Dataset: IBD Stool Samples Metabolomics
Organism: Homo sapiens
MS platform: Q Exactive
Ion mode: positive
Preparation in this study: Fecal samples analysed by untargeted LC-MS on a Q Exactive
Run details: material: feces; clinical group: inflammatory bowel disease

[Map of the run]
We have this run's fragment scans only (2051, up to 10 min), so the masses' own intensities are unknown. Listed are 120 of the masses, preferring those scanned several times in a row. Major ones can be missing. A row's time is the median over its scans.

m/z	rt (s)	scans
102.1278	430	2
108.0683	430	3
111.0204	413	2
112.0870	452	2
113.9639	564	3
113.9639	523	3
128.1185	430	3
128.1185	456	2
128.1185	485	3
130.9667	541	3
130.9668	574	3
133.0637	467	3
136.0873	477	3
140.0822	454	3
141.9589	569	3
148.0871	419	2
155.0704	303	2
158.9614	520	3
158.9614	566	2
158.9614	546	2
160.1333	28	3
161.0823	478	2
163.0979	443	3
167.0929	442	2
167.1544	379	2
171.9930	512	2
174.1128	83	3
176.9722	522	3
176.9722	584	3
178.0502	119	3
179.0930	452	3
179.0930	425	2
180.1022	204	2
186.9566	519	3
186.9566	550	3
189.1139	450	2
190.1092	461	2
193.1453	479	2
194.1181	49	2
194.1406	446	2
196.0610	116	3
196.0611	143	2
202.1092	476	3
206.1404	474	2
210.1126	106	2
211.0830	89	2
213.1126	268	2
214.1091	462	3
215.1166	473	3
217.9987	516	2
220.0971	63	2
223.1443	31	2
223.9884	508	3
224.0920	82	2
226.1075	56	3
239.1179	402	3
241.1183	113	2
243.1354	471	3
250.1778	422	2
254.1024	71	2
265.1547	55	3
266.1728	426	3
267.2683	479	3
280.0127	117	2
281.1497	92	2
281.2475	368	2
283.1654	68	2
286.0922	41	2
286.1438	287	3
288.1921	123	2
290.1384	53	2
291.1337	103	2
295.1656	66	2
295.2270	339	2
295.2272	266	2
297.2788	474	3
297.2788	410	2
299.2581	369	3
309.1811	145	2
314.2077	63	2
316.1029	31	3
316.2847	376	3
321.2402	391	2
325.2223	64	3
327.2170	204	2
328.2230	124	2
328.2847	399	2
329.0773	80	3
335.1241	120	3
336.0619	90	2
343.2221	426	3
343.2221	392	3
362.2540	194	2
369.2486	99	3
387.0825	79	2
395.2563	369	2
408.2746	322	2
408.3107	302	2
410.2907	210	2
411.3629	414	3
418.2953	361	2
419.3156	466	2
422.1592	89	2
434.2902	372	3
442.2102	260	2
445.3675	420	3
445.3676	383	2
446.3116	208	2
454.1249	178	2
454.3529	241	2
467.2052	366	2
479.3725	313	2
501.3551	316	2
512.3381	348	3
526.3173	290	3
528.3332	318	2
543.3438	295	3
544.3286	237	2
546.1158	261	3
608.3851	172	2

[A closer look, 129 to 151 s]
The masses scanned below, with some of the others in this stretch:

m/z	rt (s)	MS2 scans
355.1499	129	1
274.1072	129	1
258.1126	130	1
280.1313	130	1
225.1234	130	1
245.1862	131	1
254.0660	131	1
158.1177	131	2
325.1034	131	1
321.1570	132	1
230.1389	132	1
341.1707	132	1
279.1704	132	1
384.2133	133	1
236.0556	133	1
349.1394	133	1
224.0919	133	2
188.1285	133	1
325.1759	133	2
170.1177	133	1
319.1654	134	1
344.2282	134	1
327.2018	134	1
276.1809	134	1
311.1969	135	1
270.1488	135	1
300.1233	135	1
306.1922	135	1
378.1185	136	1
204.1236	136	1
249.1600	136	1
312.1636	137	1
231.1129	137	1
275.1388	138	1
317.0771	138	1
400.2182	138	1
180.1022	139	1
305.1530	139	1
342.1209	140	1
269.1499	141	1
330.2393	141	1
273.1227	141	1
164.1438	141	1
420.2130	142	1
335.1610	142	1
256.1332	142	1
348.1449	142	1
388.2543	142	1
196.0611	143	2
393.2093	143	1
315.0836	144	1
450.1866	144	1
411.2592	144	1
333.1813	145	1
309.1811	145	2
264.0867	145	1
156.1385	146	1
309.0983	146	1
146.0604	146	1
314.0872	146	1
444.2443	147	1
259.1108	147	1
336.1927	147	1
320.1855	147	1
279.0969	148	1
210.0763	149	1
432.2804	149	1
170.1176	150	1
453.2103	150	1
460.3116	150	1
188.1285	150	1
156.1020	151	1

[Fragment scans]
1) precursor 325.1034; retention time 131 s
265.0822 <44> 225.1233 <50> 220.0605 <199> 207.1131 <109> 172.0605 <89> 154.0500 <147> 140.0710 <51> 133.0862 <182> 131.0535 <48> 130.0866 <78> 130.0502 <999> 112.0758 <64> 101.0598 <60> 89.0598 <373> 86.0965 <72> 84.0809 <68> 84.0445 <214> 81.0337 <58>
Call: Ion C14H17N2O7+, likely [M+H]+ of C14H16N2O7; structure open. Confidence 0.93.
Annotated peaks: 81.0337 C5H5O+ | 84.0445 C4H6NO+ | 84.0809 C5H10N+ | 86.0965 C5H12N+ | 89.0598 C4H9O2+ | 101.0598 C5H9O2+ | 112.0758 C6H10NO+ | 130.0502 C5H8NO3+ (loss of C9H9NO4) | 130.0866 C6H12NO2+ (loss of C8H5NO5) | 133.0862 C6H13O3+ (loss of C8H4N2O4) | 140.0710 C7H10NO2+ (loss of C7H7NO5) | 154.0500 C7H8NO3+ (loss of C7H9NO4) | 172.0605 C7H10NO4+ (loss of C7H7NO3) | 207.1131 C11H15N2O2+ (loss of C3H2O5) | 220.0605 C11H10NO4+ (loss of C3H7NO3) | 225.1233 C11H17N2O3+ (loss of C3O4) | 265.0822 C12H13N2O5+ (loss of C2H4O2)
Possible structures for C14H16N2O7 [M+H]+ (probability): 0.15 CC(=O)NC(CCC(=O)Nc1ccc(O)c(C(=O)O)c1)C(=O)O (in silico) | 0.03 CC(=O)NC(CCC(=O)Nc1cc(O)cc(C(=O)O)c1)C(=O)O (in silico) | 0.82 none of these

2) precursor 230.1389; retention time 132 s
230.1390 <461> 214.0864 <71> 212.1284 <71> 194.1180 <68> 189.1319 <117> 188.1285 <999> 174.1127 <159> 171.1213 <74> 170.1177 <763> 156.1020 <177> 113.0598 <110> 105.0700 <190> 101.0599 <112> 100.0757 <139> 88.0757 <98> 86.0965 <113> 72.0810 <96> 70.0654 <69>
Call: Ion C11H20NO4+, likely [M+H]+ of C11H19NO4; structure open. Confidence 0.86.
Annotated peaks: 70.0654 C4H8N+ (loss of C7H12O4) | 72.0810 C4H10N+ (loss of C7H10O4) | 86.0965 C5H12N+ (loss of C6H8O4) | 88.0757 C4H10NO+ (loss of C7H10O3) | 100.0757 C5H10NO+ (loss of C6H10O3) | 101.0599 C5H9O2+ (loss of C6H11NO2) | 105.0700 C8H9+ | 113.0598 C6H9O2+ (loss of C5H11NO2) | 156.1020 C8H14NO2+ (loss of C3H6O2) | 170.1177 C9H16NO2+ (loss of C2H4O2) | 174.1127 C8H16NO3+ (loss of C3H4O) | 188.1285 C9H18NO3+ (loss of C2H2O) | 194.1180 C11H16NO2+ (loss of 2 H2O) | 212.1284 C11H18NO3+ (loss of H2O) | 230.1390 C11H20NO4+ (precursor)

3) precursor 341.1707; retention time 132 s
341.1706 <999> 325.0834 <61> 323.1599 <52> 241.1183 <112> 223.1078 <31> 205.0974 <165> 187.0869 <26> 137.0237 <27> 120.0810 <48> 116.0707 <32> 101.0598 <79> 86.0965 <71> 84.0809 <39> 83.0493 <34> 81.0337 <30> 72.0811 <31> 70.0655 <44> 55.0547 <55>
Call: Ion C16H25N2O6+, likely [M+H]+ of C16H24N2O6; structure open. Confidence 0.74.
Annotated peaks: 55.0547 C4H7+ | 70.0655 C4H8N+ | 72.0811 C4H10N+ | 81.0337 C5H5O+ | 83.0493 C5H7O+ | 84.0809 C5H10N+ | 86.0965 C5H12N+ | 101.0598 C5H9O2+ | 116.0707 C5H10NO2+ | 120.0810 C8H10N+ | 137.0237 C7H5O3+ | 187.0869 C11H11N2O+ | 205.0974 C11H13N2O2+ (loss of C5H12O4) | 223.1078 C11H15N2O3+ (loss of C5H10O3) | 241.1183 C11H17N2O4+ (loss of C5H8O2) | 323.1599 C16H23N2O5+ (loss of H2O) | 341.1706 C16H25N2O6+ (precursor)

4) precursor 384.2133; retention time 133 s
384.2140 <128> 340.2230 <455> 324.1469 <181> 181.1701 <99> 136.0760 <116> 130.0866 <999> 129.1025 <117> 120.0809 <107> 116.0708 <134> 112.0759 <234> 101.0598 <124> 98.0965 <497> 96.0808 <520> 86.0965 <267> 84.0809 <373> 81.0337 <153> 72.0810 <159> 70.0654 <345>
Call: Best ion formula, uncertain: C18H30N3O6+. Another ion of the same compound would help confirm this. Confidence 0.86.
Annotated peaks: 70.0654 C4H8N+ | 72.0810 C4H10N+ | 81.0337 C5H5O+ | 84.0809 C5H10N+ | 86.0965 C5H12N+ | 96.0808 C6H10N+ | 98.0965 C6H12N+ | 101.0598 C5H9O2+ | 112.0759 C6H10NO+ | 116.0708 C5H10NO2+ | 120.0809 C8H10N+ | 129.1025 C6H13N2O+ | 130.0866 C6H12NO2+ | 136.0760 C8H10NO+ | 181.1701 C11H21N2+ | 340.2230 C17H30N3O4+ (loss of CO2) | 384.2140 C18H30N3O6+ (precursor)

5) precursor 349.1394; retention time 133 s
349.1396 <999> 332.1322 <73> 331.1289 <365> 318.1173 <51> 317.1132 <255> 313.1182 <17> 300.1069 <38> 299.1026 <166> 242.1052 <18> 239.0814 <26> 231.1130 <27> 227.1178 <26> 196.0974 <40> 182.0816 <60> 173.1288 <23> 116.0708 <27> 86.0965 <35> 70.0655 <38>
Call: Ion C17H21N2O6+, likely [M+H]+ of C17H20N2O6; structure open. Confidence 0.85.
Annotated peaks: 70.0655 C4H8N+ | 86.0965 C5H12N+ | 116.0708 C5H10NO2+ | 182.0816 C9H12NO3+ (loss of C8H9NO3) | 196.0974 C10H14NO3+ (loss of C7H7NO3) | 227.1178 C14H15N2O+ (loss of C3H6O5) | 231.1130 C13H15N2O2+ (loss of C4H6O4) | 239.0814 C14H11N2O2+ | 299.1026 C16H15N2O4+ | 313.1182 C17H17N2O4+ (loss of 2 H2O) | 317.1132 C16H17N2O5+ (loss of CH4O) | 331.1289 C17H19N2O5+ (loss of H2O) | 349.1396 C17H21N2O6+ (precursor)

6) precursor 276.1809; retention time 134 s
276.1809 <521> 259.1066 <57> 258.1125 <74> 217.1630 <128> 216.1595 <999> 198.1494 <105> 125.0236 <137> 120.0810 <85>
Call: Ion C13H26NO5+, likely [M+H]+ of C13H25NO5; structure open. Confidence 0.91.
Annotated peaks: 120.0810 C8H10N+ | 125.0236 C6H5O3+ | 198.1494 C11H20NO2+ (loss of C2H6O3) | 216.1595 C11H22NO3+ (loss of C2H4O2) | 276.1809 C13H26NO5+ (precursor)

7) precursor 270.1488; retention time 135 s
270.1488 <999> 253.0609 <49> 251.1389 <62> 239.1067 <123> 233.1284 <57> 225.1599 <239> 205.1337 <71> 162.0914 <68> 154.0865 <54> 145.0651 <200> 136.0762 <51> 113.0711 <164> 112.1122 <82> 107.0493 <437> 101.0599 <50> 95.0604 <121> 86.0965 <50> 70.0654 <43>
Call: Best ion formula, uncertain: C17H20NO2+. Confidence 0.85.
Annotated peaks: 70.0654 C4H8N+ | 86.0965 C5H12N+ (loss of C12H8O2) | 101.0599 C5H9O2+ (loss of C12H11N) | 107.0493 C7H7O+ (loss of C10H13NO) | 112.1122 C7H14N+ (loss of C10H6O2) | 136.0762 C8H10NO+ (loss of C9H10O) | 145.0651 C10H9O+ (loss of C7H11NO) | 154.0865 C8H12NO2+ (loss of C9H8) | 162.0914 C10H12NO+ (loss of C7H8O) | 239.1067 C16H15O2+ (loss of CH5N) | 270.1488 C17H20NO2+ (precursor)

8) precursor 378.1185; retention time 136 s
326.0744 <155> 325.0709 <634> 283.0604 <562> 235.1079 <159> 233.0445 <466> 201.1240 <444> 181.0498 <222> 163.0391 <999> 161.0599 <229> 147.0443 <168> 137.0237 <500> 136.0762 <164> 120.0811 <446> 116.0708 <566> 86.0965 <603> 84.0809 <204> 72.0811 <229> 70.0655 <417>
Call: Composition C18H20NO8+; not identified further. Confidence 0.99.
Annotated peaks: 137.0237 C7H5O3+ | 147.0443 C9H7O2+ | 161.0599 C10H9O2+ | 163.0391 C9H7O3+ | 181.0498 C9H9O4+ (loss of C9H11NO4) | 233.0445 C12H9O5+ (loss of C6H11NO3) | 283.0604 C16H11O5+ | 325.0709 C18H13O6+ (loss of 2 H2O + NH3)

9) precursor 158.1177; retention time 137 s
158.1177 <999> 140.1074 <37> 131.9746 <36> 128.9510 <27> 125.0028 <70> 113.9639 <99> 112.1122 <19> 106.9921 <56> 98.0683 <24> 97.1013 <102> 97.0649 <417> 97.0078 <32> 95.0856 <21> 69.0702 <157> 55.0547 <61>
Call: Composition C8H16NO2+; not identified further. Confidence 1.00.
Annotated peaks: 55.0547 C4H7+ (loss of C4H9NO2) | 69.0702 C5H9+ (loss of C3H7NO2) | 95.0856 C7H11+ (loss of CH5NO2) | 97.0649 C6H9O+ (loss of C2H7NO) | 97.1013 C7H13+ (loss of CH3NO2) | 112.1122 C7H14N+ (loss of CH2O2) | 140.1074 C8H14NO+ (loss of H2O) | 158.1177 C8H16NO2+ (precursor)

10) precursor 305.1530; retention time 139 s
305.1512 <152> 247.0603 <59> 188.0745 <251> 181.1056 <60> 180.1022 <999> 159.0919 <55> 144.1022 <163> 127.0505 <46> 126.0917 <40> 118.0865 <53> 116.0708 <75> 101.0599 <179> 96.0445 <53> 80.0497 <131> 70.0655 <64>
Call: Formula C13H24N2O4S ([M+H]+), rings plus double bonds: 3. No structure assigned.
Annotated peaks: 70.0655 C4H8N+ | 80.0497 C5H6N+ | 96.0445 C5H6NO+ | 101.0599 C5H9O2+ | 116.0708 C5H10NO2+ (loss of C8H15NO2S) | 118.0865 C5H12NO2+ (loss of C8H13NO2S) | 126.0917 C7H12NO+ (loss of C6H13NO3S) | 127.0505 C5H7N2O2+ (loss of C8H18O2S) | 144.1022 C7H14NO2+ (loss of C6H11NO2S) | 159.0919 C10H11N2+ | 180.1022 C10H14NO2+ | 188.0745 C8H14NO2S+ (loss of C5H11NO2) | 305.1512 C13H25N2O4S+ (precursor)

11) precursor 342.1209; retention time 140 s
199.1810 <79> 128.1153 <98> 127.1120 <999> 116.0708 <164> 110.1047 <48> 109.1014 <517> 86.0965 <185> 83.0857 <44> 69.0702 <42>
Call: Fragments with one fitting formula: 127.1120 C8H15O+, 116.0708 C5H10NO2+, 109.1014 C8H13+, 86.0965 C5H12N+. Possible markers: 86.0965 (leucine or isoleucine immonium). Candidate ion formulas, none certain: C12H24NO8S+, score 0.10.

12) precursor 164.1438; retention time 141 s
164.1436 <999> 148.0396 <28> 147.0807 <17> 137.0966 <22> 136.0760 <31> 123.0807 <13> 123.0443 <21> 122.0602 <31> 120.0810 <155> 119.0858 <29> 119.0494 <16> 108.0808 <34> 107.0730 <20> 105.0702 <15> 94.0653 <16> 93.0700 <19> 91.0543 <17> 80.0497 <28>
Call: Ion C11H18N+, likely [M+H]+ of C11H17N; structure open. Confidence 0.92.
Annotated peaks: 80.0497 C5H6N+ (loss of C6H12) | 91.0543 C7H7+ (loss of C4H11N) | 93.0700 C7H9+ (loss of C4H9N) | 94.0653 C6H8N+ (loss of C5H10) | 105.0702 C8H9+ (loss of C3H9N) | 107.0730 C7H9N+• | 108.0808 C7H10N+ (loss of C4H8) | 119.0858 C9H11+ (loss of C2H7N) | 120.0810 C8H10N+ (loss of C3H8) | 164.1436 C11H18N+ (precursor)

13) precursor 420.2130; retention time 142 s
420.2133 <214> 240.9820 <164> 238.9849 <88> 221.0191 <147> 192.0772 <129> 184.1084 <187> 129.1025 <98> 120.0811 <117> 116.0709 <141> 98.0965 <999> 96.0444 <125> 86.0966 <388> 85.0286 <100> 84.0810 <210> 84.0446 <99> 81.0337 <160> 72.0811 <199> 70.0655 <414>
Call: Candidate ion formulas, none certain: C21H30N3O6+, score 0.58. If right, neutral C21H29N3O6, [M+H]+. Under C21H30N3O6+: fragment formulas: 221.0191 C9H5N2O5+, 192.0772 C9H10N3O2+, 184.1084 C8H14N3O2+, 129.1025 C6H13N2O+, 120.0811 C8H10N+, 116.0709 C5H10NO2+, 98.0965 C6H12N+, 96.0444 C5H6NO+, 86.0966 C5H12N+, 85.0286 C4H5O2+, 84.0810 C5H10N+, 84.0446 C4H6NO+, 81.0337 C5H5O+, 72.0811 C4H10N+, 70.0655 C4H8N+.

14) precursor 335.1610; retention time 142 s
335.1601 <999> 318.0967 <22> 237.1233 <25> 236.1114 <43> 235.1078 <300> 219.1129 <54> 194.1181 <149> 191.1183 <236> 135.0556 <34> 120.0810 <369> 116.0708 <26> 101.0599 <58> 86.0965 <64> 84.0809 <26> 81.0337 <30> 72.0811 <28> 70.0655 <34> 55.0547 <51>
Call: Best ion formula, uncertain: C17H23N2O5+. Confidence 0.86. Class: Carboxylic acids and derivatives.
Annotated peaks: 55.0547 C4H7+ | 70.0655 C4H8N+ | 72.0811 C4H10N+ | 81.0337 C5H5O+ | 84.0809 C5H10N+ | 86.0965 C5H12N+ | 101.0599 C5H9O2+ | 116.0708 C5H10NO2+ | 120.0810 C8H10N+ | 135.0556 C7H7N2O+ | 191.1183 C11H15N2O+ (loss of C6H8O4) | 194.1181 C11H16NO2+ (loss of C6H7NO3) | 219.1129 C12H15N2O2+ (loss of C5H8O3) | 235.1078 C12H15N2O3+ (loss of C5H8O2) | 237.1233 C12H17N2O3+ (loss of C5H6O2) | 335.1601 C17H23N2O5+ (precursor)

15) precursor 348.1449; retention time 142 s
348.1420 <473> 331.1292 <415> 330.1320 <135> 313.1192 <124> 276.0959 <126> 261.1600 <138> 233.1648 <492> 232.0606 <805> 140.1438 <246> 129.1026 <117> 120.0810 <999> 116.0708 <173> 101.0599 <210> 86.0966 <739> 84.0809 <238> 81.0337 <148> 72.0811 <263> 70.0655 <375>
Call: Candidate ion formulas, none certain: C18H22NO6+, score 0.83. If right, neutral C18H21NO6, [M+H]+. Under C18H22NO6+: peaks explained: 232.0606 C12H10NO4+, 120.0810 C8H10N+, 116.0708 C5H10NO2+, 101.0599 C5H9O2+, 86.0966 C5H12N+, 84.0809 C5H10N+, 81.0337 C5H5O+, 72.0811 C4H10N+, 70.0655 C4H8N+.

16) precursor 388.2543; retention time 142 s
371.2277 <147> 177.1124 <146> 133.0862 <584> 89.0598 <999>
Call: Likely Octaethylene glycol, OCCOCCOCCOCCOCCOCCOCCOCCO (C16H34O9, [M+NH4]+). Confidence 0.90.
Annotated peaks: 89.0598 C4H9O2+ from *CCOCCO | 133.0862 C6H13O3+ from *CCOCCOCCO | 177.1124 C8H17O4+ from *CCOCCOCCOCCO | 371.2277 C16H35O9+ (loss of NH3)
Possible structures for C16H34O9 [M+NH4]+ (probability): 0.90 Octaethylene glycol, OCCOCCOCCOCCOCCOCCOCCOCCO | 0.10 none of these

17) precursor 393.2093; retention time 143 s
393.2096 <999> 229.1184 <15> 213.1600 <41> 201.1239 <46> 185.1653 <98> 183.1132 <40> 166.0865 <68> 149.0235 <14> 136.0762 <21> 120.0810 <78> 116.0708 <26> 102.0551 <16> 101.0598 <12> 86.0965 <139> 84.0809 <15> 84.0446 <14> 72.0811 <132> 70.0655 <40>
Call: Comes out with scan 16, and together they fit one molecule, C16H34O9, as [M+NH4]+ there and [M+Na]+ here. Without that clue: Fragments with one fitting formula: 136.0762 C8H10NO+, 120.0810 C8H10N+, 116.0708 C5H10NO2+, 102.0551 C4H8NO2+, 101.0598 C5H9O2+, 86.0965 C5H12N+, 84.0809 C5H10N+, 84.0446 C4H6NO+, 72.0811 C4H10N+, 70.0655 C4H8N+. Possible markers: 136.0762 (tyrosine immonium), 120.0810 (phenylalanine immonium), 86.0965 (leucine or isoleucine immonium).

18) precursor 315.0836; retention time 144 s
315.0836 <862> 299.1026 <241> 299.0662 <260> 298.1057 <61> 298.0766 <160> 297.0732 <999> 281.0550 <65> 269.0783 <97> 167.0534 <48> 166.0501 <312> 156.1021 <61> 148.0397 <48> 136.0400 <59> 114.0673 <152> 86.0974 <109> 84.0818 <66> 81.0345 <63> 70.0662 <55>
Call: Neutral losses: H2O to 297.0732. Fragments with one fitting formula: 156.1021 C8H14NO2+. Candidate ion formulas, none certain: C13H19N2O3S2+, score 0.16.

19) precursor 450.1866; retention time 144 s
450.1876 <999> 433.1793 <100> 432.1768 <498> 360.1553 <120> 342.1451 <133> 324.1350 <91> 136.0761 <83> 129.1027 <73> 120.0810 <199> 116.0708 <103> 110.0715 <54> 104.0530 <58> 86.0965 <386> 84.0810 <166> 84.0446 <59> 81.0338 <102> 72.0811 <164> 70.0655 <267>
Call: Neutral losses: H2O to 432.1768. Candidate ion formulas, none certain: C21H28N3O8+, score 0.68. If right, neutral C21H27N3O8, [M+H]+. Under C21H28N3O8+: fragment formulas: 432.1768 C21H26N3O7+, 360.1553 C18H22N3O5+, 342.1451 C18H20N3O4+, 324.1350 C18H18N3O3+, 136.0761 C8H10NO+, 129.1027 C6H13N2O+, 120.0810 C8H10N+, 116.0708 C5H10NO2+, 110.0715 C5H8N3+, 86.0965 C5H12N+, 84.0810 C5H10N+, 84.0446 C4H6NO+, 81.0338 C5H5O+, 72.0811 C4H10N+, 70.0655 C4H8N+.

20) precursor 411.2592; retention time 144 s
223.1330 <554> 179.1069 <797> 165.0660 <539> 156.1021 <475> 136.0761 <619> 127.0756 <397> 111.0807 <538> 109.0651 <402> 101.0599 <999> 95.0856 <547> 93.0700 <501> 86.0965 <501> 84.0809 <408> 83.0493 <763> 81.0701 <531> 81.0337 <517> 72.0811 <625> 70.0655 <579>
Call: Fragments with one fitting formula: 156.1021 C8H14NO2+, 136.0761 C8H10NO+, 127.0756 C7H11O2+, 111.0807 C7H11O+, 109.0651 C7H9O+, 101.0599 C5H9O2+, 95.0856 C7H11+, 93.0700 C7H9+, 86.0965 C5H12N+, 84.0809 C5H10N+, 83.0493 C5H7O+, 81.0701 C6H9+, 81.0337 C5H5O+, 72.0811 C4H10N+, 70.0655 C4H8N+. Possible markers: 136.0761 (tyrosine immonium), 86.0965 (leucine or isoleucine immonium), 84.0809 (lysine or pipecolate immonium).

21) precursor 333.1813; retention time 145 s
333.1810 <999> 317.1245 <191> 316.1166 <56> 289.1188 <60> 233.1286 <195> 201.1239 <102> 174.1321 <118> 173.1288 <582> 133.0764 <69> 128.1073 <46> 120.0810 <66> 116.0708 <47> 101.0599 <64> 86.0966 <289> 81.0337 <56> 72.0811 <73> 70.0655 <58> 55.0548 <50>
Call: Best ion formula, uncertain: C18H25N2O4+. Another ion of the same compound would help confirm this. Confidence 0.52.
Annotated peaks: 55.0548 C4H7+ | 70.0655 C4H8N+ | 72.0811 C4H10N+ | 81.0337 C5H5O+ | 86.0966 C5H12N+ | 101.0599 C5H9O2+ | 116.0708 C5H10NO2+ | 120.0810 C8H10N+ | 128.1073 C7H14NO+ | 133.0764 C8H9N2+ | 173.1288 C8H17N2O2+ (loss of C10H8O2) | 201.1239 C9H17N2O3+ (loss of C9H8O) | 233.1286 C13H17N2O2+ (loss of C5H8O2) | 289.1188 C15H17N2O4+ (loss of C3H8) | 333.1810 C18H25N2O4+ (precursor)

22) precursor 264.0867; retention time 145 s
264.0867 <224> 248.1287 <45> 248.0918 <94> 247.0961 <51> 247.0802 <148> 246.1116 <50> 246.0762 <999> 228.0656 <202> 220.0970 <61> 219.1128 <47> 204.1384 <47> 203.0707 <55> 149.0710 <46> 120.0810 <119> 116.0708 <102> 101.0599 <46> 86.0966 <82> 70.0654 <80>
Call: Composition C13H14NO5+; not identified further. Confidence 0.98.
Annotated peaks: 70.0654 C4H8N+ (loss of C9H6O5) | 101.0599 C5H9O2+ (loss of C8H5NO3) | 116.0708 C5H10NO2+ (loss of C8H4O3) | 120.0810 C8H10N+ (loss of C5H4O5) | 203.0707 C12H11O3+ (loss of CH3NO2) | 220.0970 C12H14NO3+ (loss of CO2) | 228.0656 C13H10NO3+ (loss of 2 H2O) | 246.0762 C13H12NO4+ (loss of H2O) | 264.0867 C13H14NO5+ (precursor)

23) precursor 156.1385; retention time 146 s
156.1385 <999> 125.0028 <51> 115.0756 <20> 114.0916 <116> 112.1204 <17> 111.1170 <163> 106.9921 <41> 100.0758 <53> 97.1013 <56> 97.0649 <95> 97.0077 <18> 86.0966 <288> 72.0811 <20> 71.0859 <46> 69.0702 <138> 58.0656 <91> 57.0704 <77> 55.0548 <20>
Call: Probably FA 9:1 amide, C9H17NO, as [M+H]+. Confidence 0.76.
Annotated peaks: 55.0548 C4H7+ (loss of C5H11NO) | 57.0704 C4H9+ (loss of C5H9NO) | 58.0656 C3H8N+ (loss of C6H10O) | 69.0702 C5H9+ (loss of C4H9NO) | 71.0859 C5H11+ (loss of C4H7NO) | 72.0811 C4H10N+ (loss of C5H8O) | 86.0966 C5H12N+ (loss of C4H6O) | 97.0649 C6H9O+ (loss of C3H9N) | 97.1013 C7H13+ (loss of C2H5NO) | 100.0758 C5H10NO+ (loss of C4H8) | 111.1170 C8H15+ (loss of CH3NO) | 114.0916 C6H12NO+ (loss of C3H6) | 156.1385 C9H18NO+ (precursor)

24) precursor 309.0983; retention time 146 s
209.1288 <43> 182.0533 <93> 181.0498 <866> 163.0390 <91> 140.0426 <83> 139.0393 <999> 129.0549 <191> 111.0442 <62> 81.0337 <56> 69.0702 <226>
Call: Best ion formula, uncertain: C15H17O7+. Another ion of the same compound would help confirm this. Confidence 0.66.
Annotated peaks: 69.0702 C5H9+ | 81.0337 C5H5O+ | 111.0442 C6H7O2+ (loss of C9H10O5) | 129.0549 C6H9O3+ (loss of C9H8O4) | 139.0393 C7H7O3+ (loss of C8H10O4) | 163.0390 C9H7O3+ (loss of C6H10O4) | 181.0498 C9H9O4+ (loss of C6H8O3)

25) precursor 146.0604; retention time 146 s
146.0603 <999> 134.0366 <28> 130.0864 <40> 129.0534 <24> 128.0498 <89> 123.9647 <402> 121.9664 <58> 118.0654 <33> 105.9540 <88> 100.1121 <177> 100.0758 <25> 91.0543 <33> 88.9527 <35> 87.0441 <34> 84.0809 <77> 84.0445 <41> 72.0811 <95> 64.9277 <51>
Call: Best ion formula, uncertain: C9H8NO+.

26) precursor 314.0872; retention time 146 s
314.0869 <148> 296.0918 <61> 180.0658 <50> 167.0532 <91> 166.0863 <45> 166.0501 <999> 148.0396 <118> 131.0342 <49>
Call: Tentatively CC(O)(CC(Nc1cc(C(=O)O)ccc1O)C(=O)O)C(=O)O or a related isomer (C13H15NO8, [M+H]+). Confidence 0.62. Class: Carboxylic acids and derivatives.
Annotated peaks: 131.0342 C5H7O4+ (loss of C8H9NO4) | 148.0396 C8H6NO2+ (loss of C5H10O6) | 166.0501 C8H8NO3+ (loss of C5H8O5) | 166.0863 C9H12NO2+ (loss of C4H4O6) | 180.0658 C9H10NO3+ (loss of C4H6O5) | 314.0869 C13H16NO8+ (precursor)
Possible structures for C13H15NO8 [M+H]+ (probability): 0.37 CC(O)(CC(Nc1cc(C(=O)O)ccc1O)C(=O)O)C(=O)O | 0.63 none of these

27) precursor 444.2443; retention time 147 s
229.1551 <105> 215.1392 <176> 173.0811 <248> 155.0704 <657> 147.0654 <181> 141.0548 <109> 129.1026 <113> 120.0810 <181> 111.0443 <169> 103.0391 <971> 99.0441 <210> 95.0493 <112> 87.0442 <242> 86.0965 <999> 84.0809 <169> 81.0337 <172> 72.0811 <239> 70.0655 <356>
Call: Best ion formula, uncertain: C18H38NO11+. Confidence 0.83. Class: Carboxylic acids and derivatives.
Annotated peaks: 81.0337 C5H5O+ | 87.0442 C4H7O2+ | 95.0493 C6H7O+ | 99.0441 C5H7O2+ | 103.0391 C4H7O3+ | 111.0443 C6H7O2+ | 141.0548 C7H9O3+ | 147.0654 C6H11O4+ | 155.0704 C8H11O3+ | 173.0811 C8H13O4+

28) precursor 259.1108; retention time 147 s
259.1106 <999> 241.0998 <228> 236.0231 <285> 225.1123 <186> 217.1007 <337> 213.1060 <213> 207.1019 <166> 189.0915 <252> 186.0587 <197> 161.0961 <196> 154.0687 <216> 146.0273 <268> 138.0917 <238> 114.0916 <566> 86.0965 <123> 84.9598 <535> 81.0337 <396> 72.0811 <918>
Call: Best ion formula, uncertain: C11H19N2O3S+. Confidence 0.68.
Annotated peaks: 72.0811 C4H10N+ (loss of C7H9NO3S) | 81.0337 C5H5O+ (loss of C6H14N2O2S) | 86.0965 C5H12N+ (loss of C6H7NO3S) | 114.0916 C6H12NO+ (loss of C5H7NO2S) | 138.0917 C8H12NO+ (loss of C3H7NO2S) | 146.0273 C5H8NO2S+ (loss of C6H11NO) | 154.0687 C8H12NS+ (loss of C3H7NO3) | 161.0961 C11H13O+ | 186.0587 C8H12NO2S+ (loss of C3H7NO) | 213.1060 C10H17N2OS+ (loss of CH2O2) | 217.1007 C9H17N2O2S+ (loss of C2H2O) | 259.1106 C11H19N2O3S+ (precursor)

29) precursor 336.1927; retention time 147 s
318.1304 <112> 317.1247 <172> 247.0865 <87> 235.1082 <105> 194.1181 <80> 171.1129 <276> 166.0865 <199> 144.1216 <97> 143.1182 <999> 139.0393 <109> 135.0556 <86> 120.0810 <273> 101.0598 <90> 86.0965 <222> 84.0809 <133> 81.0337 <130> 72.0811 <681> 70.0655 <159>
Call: Tentatively Ala-Val-Phe, CC(N)C(=O)NC(C(=O)NC(Cc1ccccc1)C(=O)O)C(C)C or a related isomer (C17H25N3O4, [M+H]+). Confidence 0.52. Class: Polypeptides.
Annotated peaks: 70.0655 C4H8N+ | 72.0811 C4H10N+ | 81.0337 C5H5O+ | 84.0809 C5H10N+ | 86.0965 C5H12N+ | 101.0598 C5H9O2+ | 120.0810 C8H10N+ | 135.0556 C7H7N2O+ | 139.0393 C7H7O3+ (loss of C10H19N3O) | 143.1182 C7H15N2O+ (loss of C10H11NO3) | 166.0865 C9H12NO2+ (loss of C8H14N2O2) | 171.1129 C8H15N2O2+ (loss of C9H11NO2) | 194.1181 C11H16NO2+ (loss of C6H10N2O2) | 235.1082 C12H15N2O3+ (loss of C5H11NO)
Possible structures for C17H25N3O4 [M+H]+ (probability): 0.25 Ala-Val-Phe, CC(N)C(=O)NC(C(=O)NC(Cc1ccccc1)C(=O)O)C(C)C | 0.07 Val-Ala-Phe, CC(NC(=O)C(N)C(C)C)C(=O)NC(Cc1ccccc1)C(=O)O | 0.68 none of these

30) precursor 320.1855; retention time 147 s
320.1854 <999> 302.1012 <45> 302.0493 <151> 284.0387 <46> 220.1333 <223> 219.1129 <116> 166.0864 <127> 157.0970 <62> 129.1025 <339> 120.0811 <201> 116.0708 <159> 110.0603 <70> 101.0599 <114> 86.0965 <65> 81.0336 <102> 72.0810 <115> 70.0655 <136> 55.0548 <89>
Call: Fragments with one fitting formula: 157.0970 C7H13N2O2+, 129.1025 C6H13N2O+, 120.0811 C8H10N+, 116.0708 C5H10NO2+, 110.0603 C6H8NO+, 101.0599 C5H9O2+, 86.0965 C5H12N+, 81.0336 C5H5O+, 72.0810 C4H10N+, 70.0655 C4H8N+, 55.0548 C4H7+. Possible markers: 120.0811 (phenylalanine immonium), 86.0965 (leucine or isoleucine immonium), 70.0655 (proline immonium).

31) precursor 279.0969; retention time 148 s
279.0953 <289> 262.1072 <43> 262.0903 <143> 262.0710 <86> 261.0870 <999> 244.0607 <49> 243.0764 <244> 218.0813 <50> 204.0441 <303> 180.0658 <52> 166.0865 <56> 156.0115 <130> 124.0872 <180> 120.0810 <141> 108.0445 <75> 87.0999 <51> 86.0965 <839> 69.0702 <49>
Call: Best ion formula, uncertain: C13H15N2O5+. A better scan would help confirm this.

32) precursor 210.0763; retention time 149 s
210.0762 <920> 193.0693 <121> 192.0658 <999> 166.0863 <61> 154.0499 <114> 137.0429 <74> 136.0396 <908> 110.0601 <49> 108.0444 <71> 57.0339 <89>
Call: Likely 2-hydroxy-5-(propanoylamino)benzoic acid, CCC(=O)Nc1ccc(O)c(C(=O)O)c1 (C10H11NO4, [M+H]+). Confidence 0.75.
Annotated peaks: 57.0339 C3H5O+ (loss of C7H7NO3) | 108.0444 C6H6NO+ (loss of C4H6O3) | 110.0601 C6H8NO+ (loss of C4H4O3) | 136.0396 C7H6NO2+ (loss of C3H6O2) | 154.0499 C7H8NO3+ from *Nc1ccc(O)c(C(=O)O)c1 | 166.0863 C9H12NO2+ (loss of CO2) | 192.0658 C10H10NO3+ (loss of H2O) | 210.0762 C10H12NO4+ (precursor)
Possible structures for C10H11NO4 [M+H]+ (probability): 0.75 2-hydroxy-5-(propanoylamino)benzoic acid, CCC(=O)Nc1ccc(O)c(C(=O)O)c1 | 0.05 5-amino-2-hydroxy-3-propanoylbenzoic acid, CCC(=O)c1cc(N)cc(C(=O)O)c1O | 0.20 none of these

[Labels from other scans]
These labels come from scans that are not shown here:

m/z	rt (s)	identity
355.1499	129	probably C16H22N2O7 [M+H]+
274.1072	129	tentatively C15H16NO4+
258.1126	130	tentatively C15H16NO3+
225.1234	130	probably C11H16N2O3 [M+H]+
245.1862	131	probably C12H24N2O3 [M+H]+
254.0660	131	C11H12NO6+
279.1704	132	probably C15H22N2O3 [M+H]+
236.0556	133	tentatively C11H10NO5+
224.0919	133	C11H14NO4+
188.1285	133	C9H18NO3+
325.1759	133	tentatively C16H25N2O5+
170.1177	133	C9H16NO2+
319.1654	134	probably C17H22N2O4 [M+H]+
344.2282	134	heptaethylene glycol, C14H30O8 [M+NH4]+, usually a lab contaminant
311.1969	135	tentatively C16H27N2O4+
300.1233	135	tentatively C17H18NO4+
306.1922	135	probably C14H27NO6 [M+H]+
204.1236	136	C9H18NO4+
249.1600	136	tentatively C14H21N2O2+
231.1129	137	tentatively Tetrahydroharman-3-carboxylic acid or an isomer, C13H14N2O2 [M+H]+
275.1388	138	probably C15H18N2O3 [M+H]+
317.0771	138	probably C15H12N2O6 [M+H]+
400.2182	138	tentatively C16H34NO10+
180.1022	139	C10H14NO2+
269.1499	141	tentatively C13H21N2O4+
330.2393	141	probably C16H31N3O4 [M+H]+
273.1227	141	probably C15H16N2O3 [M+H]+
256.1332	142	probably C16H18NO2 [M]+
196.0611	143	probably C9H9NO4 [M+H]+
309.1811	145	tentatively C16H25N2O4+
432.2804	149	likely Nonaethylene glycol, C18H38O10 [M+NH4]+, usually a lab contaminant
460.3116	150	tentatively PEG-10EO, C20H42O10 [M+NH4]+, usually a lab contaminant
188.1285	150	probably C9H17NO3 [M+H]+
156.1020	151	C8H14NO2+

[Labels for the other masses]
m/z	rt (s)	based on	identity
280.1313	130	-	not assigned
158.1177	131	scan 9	C8H16NO2+
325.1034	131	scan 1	probably C14H16N2O7 [M+H]+
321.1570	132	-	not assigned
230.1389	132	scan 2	probably C11H19NO4 [M+H]+
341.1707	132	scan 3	probably C16H24N2O6 [M+H]+
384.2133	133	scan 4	tentatively C18H30N3O6+
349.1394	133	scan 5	probably C17H20N2O6 [M+H]+
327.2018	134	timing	probably [M+H]+ of the molecule that gives 344.2282 (heptaethylene glycol), usually a lab contaminant
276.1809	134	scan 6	probably C13H25NO5 [M+H]+
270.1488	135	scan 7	tentatively C17H20NO2+
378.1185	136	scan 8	C18H20NO8+
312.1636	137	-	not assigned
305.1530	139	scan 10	probably C13H24N2O4S [M+H]+
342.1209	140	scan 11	not assigned
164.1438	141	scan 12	probably C11H17N [M+H]+
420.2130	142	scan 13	not assigned
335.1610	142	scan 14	tentatively C17H23N2O5+
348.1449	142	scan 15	not assigned
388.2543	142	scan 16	likely Octaethylene glycol, C16H34O9 [M+NH4]+, usually a lab contaminant
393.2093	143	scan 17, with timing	probably [M+Na]+ of the molecule that gives 388.2543 (likely Octaethylene glycol), usually a lab contaminant
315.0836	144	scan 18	not assigned
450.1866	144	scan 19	not assigned
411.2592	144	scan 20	not assigned
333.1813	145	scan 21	tentatively C18H25N2O4+
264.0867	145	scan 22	C13H14NO5+
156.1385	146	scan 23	likely FA 9:1 amide, C9H17NO [M+H]+
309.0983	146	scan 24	tentatively C15H17O7+
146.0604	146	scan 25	tentatively C9H8NO+
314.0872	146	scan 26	tentatively CC(O)(CC(Nc1cc(C(=O)O)ccc1O)C(=O)O)C(=O)O or an isomer, C13H15NO8 [M+H]+
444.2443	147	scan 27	tentatively C18H38NO11+
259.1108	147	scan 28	tentatively C11H19N2O3S+
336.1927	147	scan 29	tentatively Ala-Val-Phe or an isomer, C17H25N3O4 [M+H]+
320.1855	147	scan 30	not assigned
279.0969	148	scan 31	tentatively C13H15N2O5+
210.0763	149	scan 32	likely 2-hydroxy-5-(propanoylamino)benzoic acid, C10H11NO4 [M+H]+
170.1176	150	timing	probably [M+H-H2O]+ of the molecule that gives 188.1285 (C9H17NO3)
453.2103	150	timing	probably [M+K]+ of the molecule that gives 432.2804 (likely Nonaethylene glycol), usually a lab contaminant

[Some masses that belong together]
- At 134 s, 2 masses probably come from one molecule, heptaethylene glycol (C14H30O8), usually a lab contaminant: 344.2282 [M+NH4]+ and 327.2018 [M+H]+.
- At 142 s, 2 masses probably come from one molecule, likely Octaethylene glycol (C16H34O9), usually a lab contaminant: 388.2543 [M+NH4]+ and 393.2093 [M+Na]+.
- At 149 s, 2 masses probably come from one molecule, likely Nonaethylene glycol (C18H38O10), usually a lab contaminant: 432.2804 [M+NH4]+ and 453.2103 [M+K]+.
- At 150 s, 2 masses probably come from one molecule, C9H17NO3: 188.1285 [M+H]+ and 170.1176 [M+H-H2O]+.